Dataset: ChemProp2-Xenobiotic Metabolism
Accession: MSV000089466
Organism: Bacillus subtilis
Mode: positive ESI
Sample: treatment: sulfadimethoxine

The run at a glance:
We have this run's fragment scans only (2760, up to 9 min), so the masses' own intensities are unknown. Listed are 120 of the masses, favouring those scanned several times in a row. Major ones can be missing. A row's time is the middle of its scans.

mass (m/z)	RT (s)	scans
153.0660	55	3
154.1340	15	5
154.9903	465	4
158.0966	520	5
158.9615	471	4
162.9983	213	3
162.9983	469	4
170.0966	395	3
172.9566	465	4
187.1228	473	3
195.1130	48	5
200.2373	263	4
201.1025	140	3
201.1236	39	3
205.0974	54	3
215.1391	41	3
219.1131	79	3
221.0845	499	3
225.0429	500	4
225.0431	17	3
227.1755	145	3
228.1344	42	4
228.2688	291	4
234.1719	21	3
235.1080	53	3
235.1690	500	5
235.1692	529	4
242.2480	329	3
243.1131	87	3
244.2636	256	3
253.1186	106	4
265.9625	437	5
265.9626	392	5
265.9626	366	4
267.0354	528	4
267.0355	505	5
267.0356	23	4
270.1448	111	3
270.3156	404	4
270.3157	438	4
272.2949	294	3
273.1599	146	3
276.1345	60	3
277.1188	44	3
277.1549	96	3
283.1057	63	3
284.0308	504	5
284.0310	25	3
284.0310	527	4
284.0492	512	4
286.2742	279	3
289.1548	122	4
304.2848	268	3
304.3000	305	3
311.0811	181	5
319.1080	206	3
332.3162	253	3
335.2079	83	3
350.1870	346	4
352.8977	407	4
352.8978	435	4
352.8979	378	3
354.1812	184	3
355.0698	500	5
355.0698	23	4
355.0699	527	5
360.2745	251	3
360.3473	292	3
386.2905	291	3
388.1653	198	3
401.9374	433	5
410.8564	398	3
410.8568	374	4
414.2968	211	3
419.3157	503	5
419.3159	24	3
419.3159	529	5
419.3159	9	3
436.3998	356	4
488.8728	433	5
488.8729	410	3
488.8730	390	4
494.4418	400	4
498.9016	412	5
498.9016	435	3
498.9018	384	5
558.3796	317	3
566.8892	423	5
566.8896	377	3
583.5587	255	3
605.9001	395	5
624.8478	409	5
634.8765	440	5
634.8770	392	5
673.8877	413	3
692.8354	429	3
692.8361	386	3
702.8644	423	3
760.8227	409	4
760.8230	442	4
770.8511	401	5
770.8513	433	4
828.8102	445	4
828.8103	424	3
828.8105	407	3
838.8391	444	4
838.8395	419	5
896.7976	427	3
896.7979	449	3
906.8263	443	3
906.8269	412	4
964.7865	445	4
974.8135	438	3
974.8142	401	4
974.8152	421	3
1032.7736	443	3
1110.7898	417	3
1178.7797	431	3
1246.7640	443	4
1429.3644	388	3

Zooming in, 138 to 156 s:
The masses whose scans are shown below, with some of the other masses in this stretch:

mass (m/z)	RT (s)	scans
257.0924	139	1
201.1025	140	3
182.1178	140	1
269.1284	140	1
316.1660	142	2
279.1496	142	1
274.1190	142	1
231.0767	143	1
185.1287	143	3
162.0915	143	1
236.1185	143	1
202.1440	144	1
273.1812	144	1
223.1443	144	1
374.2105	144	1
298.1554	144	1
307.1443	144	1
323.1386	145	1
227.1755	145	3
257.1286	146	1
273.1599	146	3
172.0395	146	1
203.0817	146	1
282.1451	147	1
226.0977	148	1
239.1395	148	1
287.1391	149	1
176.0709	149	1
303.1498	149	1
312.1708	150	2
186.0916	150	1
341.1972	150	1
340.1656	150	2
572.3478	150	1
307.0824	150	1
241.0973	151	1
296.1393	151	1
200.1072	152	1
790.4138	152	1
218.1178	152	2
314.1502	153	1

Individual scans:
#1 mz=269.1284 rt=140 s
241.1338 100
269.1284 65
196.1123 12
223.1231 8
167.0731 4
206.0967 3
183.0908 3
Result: Likely formula C16H16N2O2 ([M+H]+, ion C16H17N2O2+). Estimated probability 0.96.
Candidates for C16H16N2O2 [M+H]+, with the chance of each:
- 1-butyl-9H-pyrido[3,4-b]indole-3-carboxylic acid, CCCCc1nc(C(=O)O)cc2c1[nH]c1ccccc12 35%
- CC(C)Cc1nc(C(=O)O)cc2c1[nH]c1ccccc12 (in silico) 12%
- not listed 53%
Peak formulas, by exact mass:
- 196.1123: C14H14N+ (C2H3NO2 lost)
- 223.1231: C15H15N2+ (CH2O2 lost)
- 241.1338: C15H17N2O+ (CO lost)
- 269.1284: precursor

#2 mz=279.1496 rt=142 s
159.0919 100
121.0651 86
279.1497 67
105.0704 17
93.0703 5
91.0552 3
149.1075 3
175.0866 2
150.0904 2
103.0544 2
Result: Likely formula C18H18N2O ([M+H]+, ion C18H19N2O+). Estimated probability 0.76.
Candidates for C18H18N2O [M+H]+, with the chance of each:
- 4-[2-(quinolin-2-ylmethylamino)ethyl]phenol, Oc1ccc(CCNCc2ccc3ccccc3n2)cc1 28%
- 4-[2-[(2-methylquinolin-4-yl)amino]ethyl]phenol, Cc1cc(NCCc2ccc(O)cc2)c2ccccc2n1 21%
- not listed 51%
Peak formulas, by exact mass:
- 93.0703: C7H9+
- 105.0704: C8H9+
- 121.0651: C8H9O+
- 159.0919: C10H11N2+
- 279.1497: precursor

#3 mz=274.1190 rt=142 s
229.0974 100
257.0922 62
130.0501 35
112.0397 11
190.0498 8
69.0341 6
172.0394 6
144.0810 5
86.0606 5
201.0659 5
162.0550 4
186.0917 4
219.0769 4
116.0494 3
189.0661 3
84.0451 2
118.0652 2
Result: Ion formula C14H16N3O3+; adduct and structure open. Estimated probability 0.99.
Peak formulas, by exact mass:
- 69.0341: C4H5O+
- 86.0606: C4H8NO+
- 112.0397: C5H6NO2+
- 130.0501: C5H8NO3+
- 144.0810: C10H10N+
- 172.0394: C10H6NO2+
- 190.0498: C10H8NO3+ (C4H8N2 lost)
- 201.0659: C11H9N2O2+ (C3H7NO lost)
- 229.0974: C13H13N2O2+ (CH3NO lost)
- 257.0922: C14H13N2O3+ (NH3 lost)

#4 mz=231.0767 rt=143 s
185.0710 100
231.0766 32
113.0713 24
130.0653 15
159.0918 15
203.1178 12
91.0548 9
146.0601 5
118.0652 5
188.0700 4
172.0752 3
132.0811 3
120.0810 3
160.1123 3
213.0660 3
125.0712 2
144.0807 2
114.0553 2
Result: Ion formula C12H11N2O3+; adduct and structure open. Estimated probability 0.98.
Peak formulas, by exact mass:
- 91.0548: C7H7+
- 118.0652: C8H8N+
- 130.0653: C9H8N+
- 146.0601: C9H8NO+ (C3H3NO2 lost)
- 159.0918: C10H11N2+ (C2O3 lost)
- 185.0710: C11H9N2O+ (CH2O2 lost)
- 231.0766: precursor

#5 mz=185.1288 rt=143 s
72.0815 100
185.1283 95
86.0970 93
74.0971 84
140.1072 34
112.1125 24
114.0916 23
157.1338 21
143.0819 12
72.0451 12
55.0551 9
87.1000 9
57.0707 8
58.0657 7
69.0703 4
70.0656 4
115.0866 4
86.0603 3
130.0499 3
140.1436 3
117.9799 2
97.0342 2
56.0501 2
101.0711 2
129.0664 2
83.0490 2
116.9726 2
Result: Ion formula C9H17N2O2+; adduct and structure open. Estimated probability 1.00. Class: Carboxylic acids and derivatives.
Candidates for C9H16N2O2 [M+H]+, with the chance of each:
- 3-methyl-6-(2-methylpropyl)piperazine-2,5-dione, CC(C)CC1NC(=O)C(C)NC1=O 16%
- 3-[(2S)-Butan-2-yl]-6-methylpiperazine-2,5-dione, CCC(C)C1NC(=O)C(C)NC1=O 8%
- not listed 76%
Peak formulas, by exact mass:
- 55.0551: C4H7+
- 57.0707: C4H9+
- 58.0657: C3H8N+
- 69.0703: C5H9+
- 72.0451: C3H6NO+
- 72.0815: C4H10N+
- 74.0971: C4H12N+
- 86.0970: C5H12N+ (C4H5NO2 lost)
- 112.1125: C7H14N+ (C2H3NO2 lost)
- 114.0916: C6H12NO+ (C3H5NO lost)
- 140.1072: C8H14NO+ (CH3NO lost)
- 143.0819: C6H11N2O2+ (C3H6 lost)
- 157.1338: C8H17N2O+ (CO lost)
- 185.1283: precursor

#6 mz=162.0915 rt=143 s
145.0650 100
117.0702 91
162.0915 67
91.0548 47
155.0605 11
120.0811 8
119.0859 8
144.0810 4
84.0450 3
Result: Ion formula C10H12NO+; adduct and structure open. Estimated probability 0.99.
Peak formulas, by exact mass:
- 91.0548: C7H7+ (C3H5NO lost)
- 117.0702: C9H9+ (CH3NO lost)
- 119.0859: C9H11+ (HNCO lost)
- 120.0811: C8H10N+ (C2H2O lost)
- 144.0810: C10H10N+ (H2O lost)
- 145.0650: C10H9O+ (NH3 lost)
- 162.0915: precursor

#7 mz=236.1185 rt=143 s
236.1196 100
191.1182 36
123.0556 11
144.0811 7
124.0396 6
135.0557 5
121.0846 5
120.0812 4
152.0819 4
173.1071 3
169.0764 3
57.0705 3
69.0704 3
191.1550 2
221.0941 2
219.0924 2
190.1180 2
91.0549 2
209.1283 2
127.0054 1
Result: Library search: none. No formula scored well. By mass alone: 144.0811 C10H10N+, 120.0812 C8H10N+, 69.0704 C5H9+.

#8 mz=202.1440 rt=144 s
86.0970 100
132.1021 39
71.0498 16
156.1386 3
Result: Likely formula C10H19NO3 ([M+H]+, ion C10H20NO3+). Estimated probability 1.00.
Peak formulas, by exact mass:
- 71.0498: C4H7O+
- 86.0970: C5H12N+
- 132.1021: C6H14NO2+ (C4H6O lost)

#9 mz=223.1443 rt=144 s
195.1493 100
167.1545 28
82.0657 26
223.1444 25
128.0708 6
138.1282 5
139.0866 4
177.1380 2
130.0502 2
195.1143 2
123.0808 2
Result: Ion formula C12H19N2O2+; adduct and structure open. Estimated probability 1.00.
Peak formulas, by exact mass:
- 82.0657: C5H8N+
- 128.0708: C6H10NO2+ (C6H9N lost)
- 138.1282: C9H16N+ (C3H3NO2 lost)
- 167.1545: C10H19N2+ (C2O2 lost)
- 195.1493: C11H19N2O+ (CO lost)
- 223.1444: precursor

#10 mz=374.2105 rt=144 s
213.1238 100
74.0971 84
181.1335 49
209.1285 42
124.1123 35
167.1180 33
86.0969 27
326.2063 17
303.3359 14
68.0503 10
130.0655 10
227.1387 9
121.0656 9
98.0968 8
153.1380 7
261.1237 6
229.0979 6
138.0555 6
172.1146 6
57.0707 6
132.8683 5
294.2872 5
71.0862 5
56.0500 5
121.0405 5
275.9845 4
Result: Ion formula probably C17H32N3O4S+. Estimated probability 0.68.
Peak formulas, by exact mass:
- 56.0500: C3H6N+
- 57.0707: C4H9+
- 68.0503: C4H6N+
- 71.0862: C5H11+
- 74.0971: C4H12N+
- 86.0969: C5H12N+
- 98.0968: C6H12N+
- 121.0405: C6H5N2O+
- 121.0656: C8H9O+
- 124.1123: C8H14N+
- 130.0655: C9H8N+
- 138.0555: C7H8NO2+
- 153.1380: C9H17N2+
- 167.1180: C9H15N2O+
- 181.1335: C10H17N2O+
- 209.1285: C11H17N2O2+
- 213.1238: C10H17N2O3+
- 227.1387: C11H19N2O3+

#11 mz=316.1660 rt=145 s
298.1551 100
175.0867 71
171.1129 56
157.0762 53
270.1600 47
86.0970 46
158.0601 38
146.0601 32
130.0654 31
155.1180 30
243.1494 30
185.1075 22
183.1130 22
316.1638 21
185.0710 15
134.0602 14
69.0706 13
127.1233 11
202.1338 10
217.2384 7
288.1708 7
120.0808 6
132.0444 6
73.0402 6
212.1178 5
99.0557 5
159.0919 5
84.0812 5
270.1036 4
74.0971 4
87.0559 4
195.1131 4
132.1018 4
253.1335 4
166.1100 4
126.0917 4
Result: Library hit: CC(C)CC1NC(=O)C2CC3(O)c4ccccc4NC3N2C1=O; C17H21N3O3; [M+H]+. No standard was run, so an isomer is possible.
Peak formulas, by exact mass:
- 73.0402: C2H5N2O+
- 84.0812: C5H10N+
- 86.0970: C5H12N+
- 120.0808: C8H10N+
- 126.0917: C7H12NO+
- 127.1233: C7H15N2+
- 130.0654: C9H8N+
- 132.0444: C8H6NO+
- 134.0602: C8H8NO+
- 146.0601: C9H8NO+
- 155.1180: C8H15N2O+
- 157.0762: C10H9N2+
- 158.0601: C10H8NO+
- 159.0919: C10H11N2+
- 171.1129: C8H15N2O2+
- 175.0867: C10H11N2O+
- 183.1130: C9H15N2O2+
- 185.0710: C11H9N2O+
- 195.1131: C10H15N2O2+
- 243.1494: C15H19N2O+ (C2H3NO2 lost)
- 270.1600: C16H20N3O+ (CH2O2 lost)
- 288.1708: C16H22N3O2+ (CO lost)
- 298.1551: C17H20N3O2+ (H2O lost)
- 316.1638: precursor

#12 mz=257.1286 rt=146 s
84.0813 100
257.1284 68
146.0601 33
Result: Ion formula C15H17N2O2+; adduct and structure open. Estimated probability 0.99.
Peak formulas, by exact mass:
- 84.0813: C5H10N+
- 146.0601: C9H8NO+
- 257.1284: precursor

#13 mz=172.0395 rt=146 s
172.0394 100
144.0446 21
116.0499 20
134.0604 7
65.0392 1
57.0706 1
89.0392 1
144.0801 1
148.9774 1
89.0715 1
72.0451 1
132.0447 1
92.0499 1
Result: Ion formula C10H6NO2+; adduct and structure open. Estimated probability 0.99.
Peak formulas, by exact mass:
- 89.0392: C7H5+ (C3HNO2 lost)
- 116.0499: C8H6N+ (C2O2 lost)
- 144.0446: C9H6NO+ (CO lost)
- 172.0394: precursor

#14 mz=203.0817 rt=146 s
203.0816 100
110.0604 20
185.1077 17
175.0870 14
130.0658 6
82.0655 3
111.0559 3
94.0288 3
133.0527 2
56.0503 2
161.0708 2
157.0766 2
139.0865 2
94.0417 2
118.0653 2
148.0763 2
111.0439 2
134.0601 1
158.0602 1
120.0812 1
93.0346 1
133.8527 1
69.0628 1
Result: Ion formula C11H11N2O2+; adduct and structure open. Possibly formed in the source. Estimated probability 0.98.
Peak formulas, by exact mass:
- 56.0503: C3H6N+
- 82.0655: C5H8N+
- 93.0346: C6H5O+
- 94.0288: C5H4NO+
- 110.0604: C6H8NO+ (C5H3NO lost)
- 111.0439: C6H7O2+ (C5H4N2 lost)
- 111.0559: C5H7N2O+ (C6H4O lost)
- 118.0653: C8H8N+ (C3H3NO2 lost)
- 120.0812: C8H10N+ (C3HNO2 lost)
- 130.0658: C9H8N+ (C2H3NO2 lost)
- 133.0527: C8H7NO+•
- 134.0601: C8H8NO+ (C3H3NO lost)
- 148.0763: C9H10NO+ (C2HNO lost)
- 157.0766: C10H9N2+ (CH2O2 lost)
- 158.0602: C10H8NO+ (CH3NO lost)
- 161.0708: C9H9N2O+ (C2H2O lost)
- 175.0870: C10H11N2O+ (CO lost)
- 203.0816: precursor

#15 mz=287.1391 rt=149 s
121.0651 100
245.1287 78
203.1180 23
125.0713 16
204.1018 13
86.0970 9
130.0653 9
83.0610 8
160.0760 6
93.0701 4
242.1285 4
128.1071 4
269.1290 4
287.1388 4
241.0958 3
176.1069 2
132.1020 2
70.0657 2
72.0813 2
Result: Ion formula C16H19N2O3+; adduct and structure open. Estimated probability 0.98.
Peak formulas, by exact mass:
- 83.0610: C4H7N2+
- 86.0970: C5H12N+
- 93.0701: C7H9+
- 121.0651: C8H9O+
- 125.0713: C6H9N2O+
- 130.0653: C9H8N+
- 160.0760: C10H10NO+
- 203.1180: C12H15N2O+ (C4H4O2 lost)
- 204.1018: C12H14NO2+ (C4H5NO lost)
- 245.1287: C14H17N2O2+ (C2H2O lost)
- 287.1388: precursor

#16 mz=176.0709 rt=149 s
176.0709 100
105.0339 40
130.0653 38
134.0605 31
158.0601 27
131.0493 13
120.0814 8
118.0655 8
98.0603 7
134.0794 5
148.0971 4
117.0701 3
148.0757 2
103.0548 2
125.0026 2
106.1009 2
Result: Likely formula C10H9NO2 ([M+H]+, ion C10H10NO2+). Estimated probability 0.86.
Peak formulas, by exact mass:
- 103.0548: C8H7+ (C2H3NO2 lost)
- 105.0339: C7H5O+ (C3H5NO lost)
- 117.0701: C9H9+ (CHNO2 lost)
- 118.0655: C8H8N+ (C2H2O2 lost)
- 120.0814: C8H10N+ (C2O2 lost)
- 130.0653: C9H8N+ (CH2O2 lost)
- 131.0493: C9H7O+ (CH3NO lost)
- 134.0605: C8H8NO+ (C2H2O lost)
- 148.0757: C9H10NO+ (CO lost)
- 158.0601: C10H8NO+ (H2O lost)
- 176.0709: precursor

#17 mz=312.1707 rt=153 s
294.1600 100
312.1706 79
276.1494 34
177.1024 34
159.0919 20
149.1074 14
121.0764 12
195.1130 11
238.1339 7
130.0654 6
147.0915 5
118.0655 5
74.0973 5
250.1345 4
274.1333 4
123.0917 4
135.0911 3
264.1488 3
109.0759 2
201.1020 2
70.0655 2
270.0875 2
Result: Ion formula C18H22N3O2+; adduct and structure open. Estimated probability 1.00.
Peak formulas, by exact mass:
- 74.0973: C4H12N+
- 118.0655: C8H8N+
- 121.0764: C7H9N2+
- 123.0917: C7H11N2+
- 130.0654: C9H8N+
- 147.0915: C9H11N2+
- 149.1074: C9H13N2+
- 159.0919: C10H11N2+
- 177.1024: C10H13N2O+
- 195.1130: C10H15N2O2+
- 238.1339: C15H16N3+ (C3H6O2 lost)
- 250.1345: C16H16N3+ (C2H6O2 lost)
- 276.1494: C18H18N3+ (2 H2O lost)
- 294.1600: C18H20N3O+ (H2O lost)
- 312.1706: precursor

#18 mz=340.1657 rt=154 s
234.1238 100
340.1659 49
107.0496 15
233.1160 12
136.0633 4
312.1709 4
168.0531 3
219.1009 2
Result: Likely formula C19H21N3O3 ([M+H]+, ion C19H22N3O3+). Estimated probability 0.81.
Peak formulas, by exact mass:
- 107.0496: C7H7O+
- 233.1160: C12H15N3O2+•
- 234.1238: C12H16N3O2+
- 340.1659: precursor

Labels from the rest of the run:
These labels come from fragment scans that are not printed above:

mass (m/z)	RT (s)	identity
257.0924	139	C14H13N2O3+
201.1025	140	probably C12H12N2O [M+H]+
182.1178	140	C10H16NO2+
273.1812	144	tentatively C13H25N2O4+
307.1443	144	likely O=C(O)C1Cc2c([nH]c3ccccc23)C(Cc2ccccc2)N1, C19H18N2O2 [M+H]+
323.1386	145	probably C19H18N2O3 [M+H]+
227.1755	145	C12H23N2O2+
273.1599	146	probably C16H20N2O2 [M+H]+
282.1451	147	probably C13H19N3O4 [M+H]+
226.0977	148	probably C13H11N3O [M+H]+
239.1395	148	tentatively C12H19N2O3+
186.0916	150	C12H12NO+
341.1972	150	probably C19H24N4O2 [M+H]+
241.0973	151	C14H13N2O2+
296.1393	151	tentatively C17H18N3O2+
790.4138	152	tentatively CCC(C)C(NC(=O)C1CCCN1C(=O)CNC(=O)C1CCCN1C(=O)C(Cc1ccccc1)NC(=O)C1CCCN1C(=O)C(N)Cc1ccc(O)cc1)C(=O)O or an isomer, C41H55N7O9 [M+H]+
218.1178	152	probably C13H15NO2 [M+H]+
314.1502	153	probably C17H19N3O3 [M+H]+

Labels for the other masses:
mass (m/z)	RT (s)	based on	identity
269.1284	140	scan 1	probably C16H16N2O2 [M+H]+
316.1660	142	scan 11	putatively CC(C)CC1NC(=O)C2CC3(O)c4ccccc4NC3N2C1=O or an isomer, C17H21N3O3 [M+H]+
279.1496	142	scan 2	probably C18H18N2O [M+H]+
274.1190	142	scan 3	C14H16N3O3+
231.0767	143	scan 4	C12H11N2O3+
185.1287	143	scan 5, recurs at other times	C9H17N2O2+ (perhaps background, or a peak's tail)
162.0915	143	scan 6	C10H12NO+
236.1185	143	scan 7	unassigned
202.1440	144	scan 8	probably C10H19NO3 [M+H]+
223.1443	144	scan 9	C12H19N2O2+
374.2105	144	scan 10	tentatively C17H32N3O4S+
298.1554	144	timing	probably [M+H-H2O]+ of the molecule that gives 316.1660 (putatively CC(C)CC1NC(=O)C2CC3(O)c4ccccc4NC3N2C1=O or an isomer)
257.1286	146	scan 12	C15H17N2O2+
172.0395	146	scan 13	C10H6NO2+
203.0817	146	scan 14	C11H11N2O2+
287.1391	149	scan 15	C16H19N2O3+
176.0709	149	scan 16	probably C10H9NO2 [M+H]+
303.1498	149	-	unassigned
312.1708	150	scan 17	C18H22N3O2+
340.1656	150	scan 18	probably C19H21N3O3 [M+H]+
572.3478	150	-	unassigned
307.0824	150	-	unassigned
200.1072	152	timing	probably [M+H-H2O]+ of the molecule that gives 218.1178 (C13H15NO2)

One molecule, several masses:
- At 142 s, 2 masses probably come from one molecule, putatively CC(C)CC1NC(=O)C2CC3(O)c4ccccc4NC3N2C1=O or an isomer (C17H21N3O3): 316.1660 [M+H]+ and 298.1554 [M+H-H2O]+.
- At 152 s, 2 masses probably come from one molecule, C13H15NO2: 218.1178 [M+H]+ and 200.1072 [M+H-H2O]+.